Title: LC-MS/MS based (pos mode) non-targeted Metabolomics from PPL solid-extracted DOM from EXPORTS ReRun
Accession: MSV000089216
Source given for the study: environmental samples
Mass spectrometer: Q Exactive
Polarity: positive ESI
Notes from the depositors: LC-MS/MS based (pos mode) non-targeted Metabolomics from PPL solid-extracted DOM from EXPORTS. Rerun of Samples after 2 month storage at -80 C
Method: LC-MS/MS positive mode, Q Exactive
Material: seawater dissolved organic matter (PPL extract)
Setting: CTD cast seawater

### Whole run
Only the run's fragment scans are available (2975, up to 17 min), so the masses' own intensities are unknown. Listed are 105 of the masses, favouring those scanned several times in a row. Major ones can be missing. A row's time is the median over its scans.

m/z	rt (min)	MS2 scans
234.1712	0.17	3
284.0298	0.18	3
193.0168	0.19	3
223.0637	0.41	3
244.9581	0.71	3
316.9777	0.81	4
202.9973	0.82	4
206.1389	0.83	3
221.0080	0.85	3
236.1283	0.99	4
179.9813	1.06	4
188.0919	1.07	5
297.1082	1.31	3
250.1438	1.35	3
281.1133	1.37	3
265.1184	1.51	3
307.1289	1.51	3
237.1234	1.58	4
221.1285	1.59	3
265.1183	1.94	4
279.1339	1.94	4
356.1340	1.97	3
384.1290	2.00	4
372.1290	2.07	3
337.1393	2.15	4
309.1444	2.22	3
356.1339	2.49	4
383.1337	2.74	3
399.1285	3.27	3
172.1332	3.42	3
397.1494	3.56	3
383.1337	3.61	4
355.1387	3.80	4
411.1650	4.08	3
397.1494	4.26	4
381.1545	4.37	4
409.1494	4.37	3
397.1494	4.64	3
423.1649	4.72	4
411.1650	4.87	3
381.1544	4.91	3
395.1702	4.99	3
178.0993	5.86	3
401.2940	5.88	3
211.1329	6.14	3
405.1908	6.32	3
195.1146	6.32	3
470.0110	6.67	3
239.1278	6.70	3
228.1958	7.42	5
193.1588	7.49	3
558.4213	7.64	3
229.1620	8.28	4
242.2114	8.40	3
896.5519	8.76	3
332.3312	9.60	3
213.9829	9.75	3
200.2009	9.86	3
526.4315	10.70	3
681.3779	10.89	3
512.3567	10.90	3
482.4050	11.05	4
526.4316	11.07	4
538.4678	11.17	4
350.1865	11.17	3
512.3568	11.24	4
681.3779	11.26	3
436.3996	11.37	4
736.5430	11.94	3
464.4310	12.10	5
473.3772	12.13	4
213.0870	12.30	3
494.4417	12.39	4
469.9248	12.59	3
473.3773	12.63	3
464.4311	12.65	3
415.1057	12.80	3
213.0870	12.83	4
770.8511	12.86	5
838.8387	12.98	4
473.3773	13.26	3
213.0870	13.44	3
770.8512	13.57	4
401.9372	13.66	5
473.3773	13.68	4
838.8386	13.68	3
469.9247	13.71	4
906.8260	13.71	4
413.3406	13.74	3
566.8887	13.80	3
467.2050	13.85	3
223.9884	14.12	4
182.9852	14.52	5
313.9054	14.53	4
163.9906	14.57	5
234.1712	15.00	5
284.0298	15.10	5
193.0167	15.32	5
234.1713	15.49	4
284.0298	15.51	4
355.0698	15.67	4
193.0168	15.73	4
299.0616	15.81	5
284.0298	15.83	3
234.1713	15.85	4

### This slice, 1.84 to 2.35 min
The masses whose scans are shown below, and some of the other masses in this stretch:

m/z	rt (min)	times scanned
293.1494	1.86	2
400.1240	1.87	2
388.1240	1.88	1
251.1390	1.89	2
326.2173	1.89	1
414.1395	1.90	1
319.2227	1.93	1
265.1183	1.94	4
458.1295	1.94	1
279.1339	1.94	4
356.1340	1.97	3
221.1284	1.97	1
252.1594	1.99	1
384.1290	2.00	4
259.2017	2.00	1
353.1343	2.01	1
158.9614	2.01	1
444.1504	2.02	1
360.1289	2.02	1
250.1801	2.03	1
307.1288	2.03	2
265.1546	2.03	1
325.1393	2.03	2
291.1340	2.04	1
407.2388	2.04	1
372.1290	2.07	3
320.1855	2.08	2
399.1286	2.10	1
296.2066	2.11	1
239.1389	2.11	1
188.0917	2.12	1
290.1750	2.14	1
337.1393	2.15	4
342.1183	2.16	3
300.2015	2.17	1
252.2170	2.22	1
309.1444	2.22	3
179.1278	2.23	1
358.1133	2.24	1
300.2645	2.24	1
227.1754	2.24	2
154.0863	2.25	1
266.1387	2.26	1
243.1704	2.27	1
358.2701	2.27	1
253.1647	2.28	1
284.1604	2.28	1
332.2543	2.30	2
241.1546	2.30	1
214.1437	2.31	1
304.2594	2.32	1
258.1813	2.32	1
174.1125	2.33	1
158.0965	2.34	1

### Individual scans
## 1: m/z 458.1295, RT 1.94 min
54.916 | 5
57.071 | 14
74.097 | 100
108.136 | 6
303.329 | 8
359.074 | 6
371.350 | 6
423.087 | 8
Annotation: Fragments with one fitting formula: 74.097 C4H12N+. Tentative formulas, best first: C19H24NO12+ 0.33. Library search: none.

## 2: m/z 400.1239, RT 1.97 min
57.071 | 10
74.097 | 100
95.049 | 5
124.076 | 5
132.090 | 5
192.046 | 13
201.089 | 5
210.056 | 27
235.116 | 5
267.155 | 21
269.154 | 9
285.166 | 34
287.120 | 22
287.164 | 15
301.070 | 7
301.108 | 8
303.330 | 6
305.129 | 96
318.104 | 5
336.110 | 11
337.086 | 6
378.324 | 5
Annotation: Neutral losses: CH2O2 + H2O to 336.110. Fragments with one fitting formula: 124.076 C7H10NO+, 95.049 C6H7O+, 74.097 C4H12N+. Formula: undetermined. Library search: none.

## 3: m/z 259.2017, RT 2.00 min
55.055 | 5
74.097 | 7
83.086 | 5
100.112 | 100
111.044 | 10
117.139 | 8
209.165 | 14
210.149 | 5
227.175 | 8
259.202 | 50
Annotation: Tentatively 7-(6-aminohexylamino)-7-oxoheptanoic acid, NCCCCCCNC(=O)CCCCCC(=O)O (C13H26N2O3, [M+H]+). (p = 0.63). Likely class: Fatty Acyls.
Fragment ions: m/z 259.202 precursor; m/z 227.175 C12H23N2O2+ (CH4O lost); m/z 210.149 C12H20NO2+; m/z 209.165 C12H21N2O+; m/z 117.139 C6H17N2+ (C7H10O3 lost); m/z 111.044 C6H7O2+; m/z 100.112 C6H14N+ (C7H13NO3 lost); m/z 83.086 C6H11+ (C7H16N2O3 lost); m/z 74.097 C4H12N+ (C9H15NO3 lost); m/z 55.055 C4H7+
Structure candidates for C13H26N2O3 [M+H]+, most likely first: 7-(6-aminohexylamino)-7-oxoheptanoic acid, NCCCCCCNC(=O)CCCCCC(=O)O, p=0.63; methyl 6-(6-aminohexylamino)-6-oxohexanoate, COC(=O)CCCCC(=O)NCCCCCCN, p=0.08; other, p=0.29

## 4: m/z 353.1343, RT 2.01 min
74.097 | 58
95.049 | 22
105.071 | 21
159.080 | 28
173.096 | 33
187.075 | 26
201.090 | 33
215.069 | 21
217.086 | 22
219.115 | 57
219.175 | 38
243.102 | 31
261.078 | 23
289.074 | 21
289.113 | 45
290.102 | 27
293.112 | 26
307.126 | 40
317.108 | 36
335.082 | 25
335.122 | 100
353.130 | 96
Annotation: Best ion formula, uncertain: C16H21N2O7+. This scan alone may not settle the call.

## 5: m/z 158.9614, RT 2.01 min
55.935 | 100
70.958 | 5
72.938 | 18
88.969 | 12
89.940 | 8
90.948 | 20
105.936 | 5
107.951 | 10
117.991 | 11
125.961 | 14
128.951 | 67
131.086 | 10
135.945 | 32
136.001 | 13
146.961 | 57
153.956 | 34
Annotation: Likely salt cluster ion. (p = 0.80)

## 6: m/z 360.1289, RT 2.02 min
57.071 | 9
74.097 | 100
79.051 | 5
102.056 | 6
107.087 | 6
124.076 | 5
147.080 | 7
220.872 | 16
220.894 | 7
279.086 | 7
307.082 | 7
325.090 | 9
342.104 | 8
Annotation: Best ion formula, uncertain: C15H22NO9+. (p = 0.80).
Fragment ions: m/z 307.082 C15H15O7+ (2 H2O + NH3 lost); m/z 147.080 C10H11O+; m/z 107.087 C8H11+; m/z 57.071 C4H9+

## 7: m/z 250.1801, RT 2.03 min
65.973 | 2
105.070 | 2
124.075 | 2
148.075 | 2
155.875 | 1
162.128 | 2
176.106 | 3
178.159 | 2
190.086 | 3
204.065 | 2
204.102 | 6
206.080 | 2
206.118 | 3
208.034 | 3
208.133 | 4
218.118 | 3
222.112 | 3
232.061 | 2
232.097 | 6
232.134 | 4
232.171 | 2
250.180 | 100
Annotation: Best ion formula, uncertain: C15H24NO2+.

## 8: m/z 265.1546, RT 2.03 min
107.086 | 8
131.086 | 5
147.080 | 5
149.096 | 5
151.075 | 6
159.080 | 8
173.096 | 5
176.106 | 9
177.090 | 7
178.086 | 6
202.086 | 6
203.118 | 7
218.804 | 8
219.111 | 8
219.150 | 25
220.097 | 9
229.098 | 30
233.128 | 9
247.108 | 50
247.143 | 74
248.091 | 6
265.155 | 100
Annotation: The ion is C14H21N2O3+. This scan alone may not settle the call.

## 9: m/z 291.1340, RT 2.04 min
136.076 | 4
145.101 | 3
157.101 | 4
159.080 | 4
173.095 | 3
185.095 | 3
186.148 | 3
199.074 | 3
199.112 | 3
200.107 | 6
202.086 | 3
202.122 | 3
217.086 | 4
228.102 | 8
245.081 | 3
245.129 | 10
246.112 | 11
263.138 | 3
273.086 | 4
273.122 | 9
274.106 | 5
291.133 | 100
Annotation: The ion is C15H19N2O4+. This scan alone may not settle the call.

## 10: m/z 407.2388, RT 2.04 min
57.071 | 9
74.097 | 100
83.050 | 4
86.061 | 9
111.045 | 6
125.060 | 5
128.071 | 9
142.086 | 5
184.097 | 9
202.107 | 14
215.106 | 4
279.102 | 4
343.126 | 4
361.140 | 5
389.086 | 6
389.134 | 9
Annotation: Tentative formulas, best first: C18H35N2O8+ 0.51. Under C18H35N2O8+: assigned ions: 202.107 C9H16NO4+, 184.097 C9H14NO3+, 142.086 C7H12NO2+, 128.071 C6H10NO2+, 125.060 C7H9O2+, 111.045 C6H7O2+, 86.061 C4H8NO+, 83.050 C5H7O+, 74.097 C4H12N+, 57.071 C4H9+. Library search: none.

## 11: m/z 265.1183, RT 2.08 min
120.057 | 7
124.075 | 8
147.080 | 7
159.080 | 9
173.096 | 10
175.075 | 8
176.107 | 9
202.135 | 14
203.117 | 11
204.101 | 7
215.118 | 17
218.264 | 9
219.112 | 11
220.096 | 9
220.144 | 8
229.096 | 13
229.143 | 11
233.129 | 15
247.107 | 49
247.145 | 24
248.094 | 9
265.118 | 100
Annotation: The ion is C13H17N2O4+. This scan alone may not settle the call.

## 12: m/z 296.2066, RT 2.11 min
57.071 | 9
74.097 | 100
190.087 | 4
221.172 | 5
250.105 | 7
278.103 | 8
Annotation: Fragments with one fitting formula: 74.097 C4H12N+. Tentative formulas, best first: C13H30NO6+ 0.11. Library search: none.

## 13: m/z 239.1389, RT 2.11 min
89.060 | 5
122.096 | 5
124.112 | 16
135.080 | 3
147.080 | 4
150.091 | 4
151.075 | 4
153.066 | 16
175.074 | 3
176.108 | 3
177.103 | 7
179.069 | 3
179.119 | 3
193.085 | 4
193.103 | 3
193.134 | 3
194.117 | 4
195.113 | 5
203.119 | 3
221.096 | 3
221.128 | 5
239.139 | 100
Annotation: C12H19N2O3+; most likely C12H18N2O3 as [M+H]+. No structure assigned. (p = 0.76).
Fragment ions: m/z 239.139 precursor; m/z 203.119 C12H15N2O+ (2 H2O lost); m/z 195.113 C10H15N2O2+ (C2H4O lost); m/z 193.134 C11H17N2O+ (CH2O2 lost); m/z 179.119 C10H15N2O+ (C2H4O2 lost); m/z 177.103 C10H13N2O+ (C2H6O2 lost); m/z 176.108 C11H14NO+ (CH5NO2 lost); m/z 153.066 C7H9N2O2+ (C5H10O lost); m/z 151.075 C9H11O2+ (C3H8N2O lost); m/z 150.091 C9H12NO+ (C3H7NO2 lost); m/z 147.080 C10H11O+ (C2H8N2O2 lost); m/z 135.080 C9H11O+ (C3H8N2O2 lost); m/z 124.112 C8H14N+ (C4H5NO3 lost); m/z 122.096 C8H12N+ (C4H7NO3 lost)

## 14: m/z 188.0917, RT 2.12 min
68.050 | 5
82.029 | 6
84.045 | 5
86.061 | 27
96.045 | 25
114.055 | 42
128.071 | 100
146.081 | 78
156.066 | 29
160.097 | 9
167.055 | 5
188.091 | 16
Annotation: The ion is C8H14NO4+. This scan alone may not settle the call. (p = 0.98).
Fragment ions: m/z 188.091 precursor; m/z 160.097 C7H14NO3+ (CO lost); m/z 156.066 C7H10NO3+ (CH4O lost); m/z 146.081 C6H12NO3+ (C2H2O lost); m/z 128.071 C6H10NO2+ (C2H4O2 lost); m/z 114.055 C5H8NO2+ (C3H6O2 lost); m/z 96.045 C5H6NO+ (C3H8O3 lost); m/z 86.061 C4H8NO+ (C4H6O3 lost); m/z 84.045 C4H6NO+ (C4H8O3 lost); m/z 82.029 C4H4NO+ (C4H10O3 lost); m/z 68.050 C4H6N+ (C4H8O4 lost)

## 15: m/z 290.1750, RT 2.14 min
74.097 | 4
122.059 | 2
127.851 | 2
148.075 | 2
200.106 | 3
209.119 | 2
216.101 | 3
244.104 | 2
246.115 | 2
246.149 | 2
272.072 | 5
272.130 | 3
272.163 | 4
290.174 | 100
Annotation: The ion is C17H24NO3+. This scan alone may not settle the call.

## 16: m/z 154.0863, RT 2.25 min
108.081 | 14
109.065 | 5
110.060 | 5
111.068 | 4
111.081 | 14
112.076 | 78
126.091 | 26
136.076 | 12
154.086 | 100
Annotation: The ion is C8H12NO2+. (p = 1.00).
Fragment ions: m/z 154.086 precursor; m/z 136.076 C8H10NO+ (H2O lost); m/z 126.091 C7H12NO+ (CO lost); m/z 112.076 C6H10NO+ (C2H2O lost); m/z 111.081 C7H11O+ (HNCO lost); m/z 110.060 C6H8NO+ (C2H4O lost); m/z 109.065 C7H9O+ (CH3NO lost); m/z 108.081 C7H10N+ (CH2O2 lost)

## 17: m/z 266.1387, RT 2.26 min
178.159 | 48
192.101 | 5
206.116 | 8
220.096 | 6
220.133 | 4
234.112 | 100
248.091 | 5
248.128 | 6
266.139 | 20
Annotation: The ion is C14H20NO4+. (p = 1.00).
Fragment ions: m/z 266.139 precursor; m/z 248.128 C14H18NO3+ (H2O lost); m/z 234.112 C13H16NO3+ (CH4O lost); m/z 178.159 C12H20N+ (C2O4 lost)

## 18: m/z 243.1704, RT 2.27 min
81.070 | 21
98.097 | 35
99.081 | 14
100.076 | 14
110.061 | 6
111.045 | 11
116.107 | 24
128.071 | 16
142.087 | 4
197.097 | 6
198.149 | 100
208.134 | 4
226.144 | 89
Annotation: The ion is C12H23N2O3+. (p = 1.00).
Fragment ions: m/z 226.144 C12H20NO3+ (NH3 lost); m/z 208.134 C12H18NO2+ (H2O + NH3 lost); m/z 198.149 C11H20NO2+ (CH3NO lost); m/z 142.087 C7H12NO2+ (C5H11NO lost); m/z 128.071 C6H10NO2+ (C6H13NO lost); m/z 116.107 C6H14NO+ (C6H9NO2 lost); m/z 111.045 C6H7O2+ (C6H16N2O lost); m/z 110.061 C6H8NO+ (C6H15NO2 lost); m/z 100.076 C5H10NO+ (C7H13NO2 lost); m/z 99.081 C6H11O+ (C6H12N2O2 lost); m/z 98.097 C6H12N+ (C6H11NO3 lost); m/z 81.070 C6H9+ (C6H14N2O3 lost)
Structure candidates for C12H22N2O3 [M+H]+, most likely first: NC(=O)CCCCC(=O)NCCCCCC=O (in silico), p=0.11; other, p=0.89

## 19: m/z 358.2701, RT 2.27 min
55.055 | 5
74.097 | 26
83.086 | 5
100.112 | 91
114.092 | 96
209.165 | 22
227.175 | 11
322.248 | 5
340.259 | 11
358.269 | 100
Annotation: C18H36N3O4+; most likely C18H35N3O4 as [M+H]+. No structure assigned. (p = 0.96).
Fragment ions: m/z 358.269 precursor; m/z 227.175 C12H23N2O2+ (C6H13NO2 lost); m/z 209.165 C12H21N2O+ (C6H15NO3 lost); m/z 114.092 C6H12NO+; m/z 100.112 C6H14N+; m/z 83.086 C6H11+; m/z 74.097 C4H12N+; m/z 55.055 C4H7+
Structure candidates for C18H35N3O4 [M+H]+, most likely first: 6-[6-(6-aminohexanoylamino)hexanoylamino]hexanoic acid, NCCCCCC(=O)NCCCCCC(=O)NCCCCCC(=O)O, p=0.06; NCCCCCCNC(=O)CCCCC(=O)NCCCCCC(=O)O (in silico), p=0.05; other, p=0.89

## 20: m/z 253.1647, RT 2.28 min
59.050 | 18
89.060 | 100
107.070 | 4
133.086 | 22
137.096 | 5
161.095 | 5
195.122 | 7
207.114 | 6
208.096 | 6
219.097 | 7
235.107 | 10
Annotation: C11H25O6+; most likely C11H24O6 as [M+H]+. No structure assigned. (p = 0.98). Likely class: Organooxygen compounds.
Fragment ions: m/z 137.096 C9H13O+; m/z 133.086 C6H13O3+ (C5H12O3 lost); m/z 107.070 C4H11O3+ (C7H14O3 lost); m/z 89.060 C4H9O2+ (C7H16O4 lost); m/z 59.050 C3H7O+ (C8H18O5 lost)
Structure candidates for C11H24O6 [M+H]+, most likely first: CC(CO)OCCOCCOCCOCCO (in silico), p=0.07; OCCCOCCOCCOCCOCCO (in silico), p=0.03; other, p=0.90

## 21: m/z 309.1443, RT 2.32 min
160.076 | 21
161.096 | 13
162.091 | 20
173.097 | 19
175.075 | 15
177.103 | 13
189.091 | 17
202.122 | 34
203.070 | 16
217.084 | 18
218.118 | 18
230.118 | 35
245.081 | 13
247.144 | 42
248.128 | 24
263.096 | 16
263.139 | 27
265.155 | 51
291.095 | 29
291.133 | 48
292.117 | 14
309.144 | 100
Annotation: The ion is C15H21N2O5+. (p = 0.98).
Fragment ions: m/z 309.144 precursor; m/z 265.155 C14H21N2O3+ (CO2 lost); m/z 263.139 C14H19N2O3+ (CH2O2 lost); m/z 248.128 C14H18NO3+ (CH3NO2 lost); m/z 247.144 C14H19N2O2+ (CH2O3 lost); m/z 245.081 C14H13O4+; m/z 230.118 C14H16NO2+ (CH5NO3 lost); m/z 218.118 C13H16NO2+ (C2H5NO3 lost); m/z 203.070 C12H11O3+ (C3H10N2O2 lost); m/z 202.122 C13H16NO+ (C2H5NO4 lost); m/z 189.091 C12H13O2+ (C3H8N2O3 lost); m/z 177.103 C10H13N2O+ (C5H8O4 lost); m/z 175.075 C11H11O2+ (C4H10N2O3 lost); m/z 173.097 C12H13O+ (C3H8N2O4 lost); m/z 162.091 C10H12NO+ (C5H9NO4 lost); m/z 161.096 C11H13O+ (C4H8N2O4 lost); m/z 160.076 C10H10NO+ (C5H11NO4 lost)

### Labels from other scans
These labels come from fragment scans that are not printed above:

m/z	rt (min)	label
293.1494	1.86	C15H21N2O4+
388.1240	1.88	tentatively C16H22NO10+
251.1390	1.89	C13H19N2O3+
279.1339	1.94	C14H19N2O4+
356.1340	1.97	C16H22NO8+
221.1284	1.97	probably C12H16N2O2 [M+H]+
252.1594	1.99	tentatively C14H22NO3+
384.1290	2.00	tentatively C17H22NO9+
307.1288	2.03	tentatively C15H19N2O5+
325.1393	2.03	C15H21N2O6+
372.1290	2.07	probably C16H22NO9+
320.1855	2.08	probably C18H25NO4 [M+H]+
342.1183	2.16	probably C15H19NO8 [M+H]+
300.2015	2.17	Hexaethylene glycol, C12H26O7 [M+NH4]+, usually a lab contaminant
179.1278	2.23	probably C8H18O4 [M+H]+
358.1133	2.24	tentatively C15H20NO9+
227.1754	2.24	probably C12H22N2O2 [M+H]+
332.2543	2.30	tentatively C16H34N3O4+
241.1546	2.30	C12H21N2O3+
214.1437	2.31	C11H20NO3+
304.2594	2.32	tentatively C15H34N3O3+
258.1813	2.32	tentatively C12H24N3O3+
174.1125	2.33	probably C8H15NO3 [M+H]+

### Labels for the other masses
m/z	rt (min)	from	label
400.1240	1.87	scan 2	no label
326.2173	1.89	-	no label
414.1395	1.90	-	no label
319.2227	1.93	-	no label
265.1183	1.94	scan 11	probably C13H17N2O4+
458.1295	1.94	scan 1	no label
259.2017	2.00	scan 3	tentatively 7-(6-aminohexylamino)-7-oxoheptanoic acid, C13H26N2O3 [M+H]+, usually a lab contaminant
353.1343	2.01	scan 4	tentatively C16H21N2O7+
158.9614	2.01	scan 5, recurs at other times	probably a salt cluster ion (perhaps background, or a peak's tail)
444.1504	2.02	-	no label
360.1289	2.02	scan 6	tentatively C15H22NO9+
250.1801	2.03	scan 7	tentatively C15H24NO2+
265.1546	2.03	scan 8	probably C14H21N2O3+
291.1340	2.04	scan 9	probably C15H19N2O4+
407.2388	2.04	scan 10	no label
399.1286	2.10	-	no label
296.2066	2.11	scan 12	no label
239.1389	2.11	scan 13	probably C12H18N2O3 [M+H]+
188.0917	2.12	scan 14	probably C8H14NO4+
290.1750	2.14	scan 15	probably C17H24NO3+
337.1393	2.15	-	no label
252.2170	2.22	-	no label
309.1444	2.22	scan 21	C15H21N2O5+
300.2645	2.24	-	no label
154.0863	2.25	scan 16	C8H12NO2+
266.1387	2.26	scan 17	C14H20NO4+
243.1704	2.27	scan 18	C12H23N2O3+
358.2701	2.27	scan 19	probably C18H35N3O4 [M+H]+
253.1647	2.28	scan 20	probably C11H24O6 [M+H]+
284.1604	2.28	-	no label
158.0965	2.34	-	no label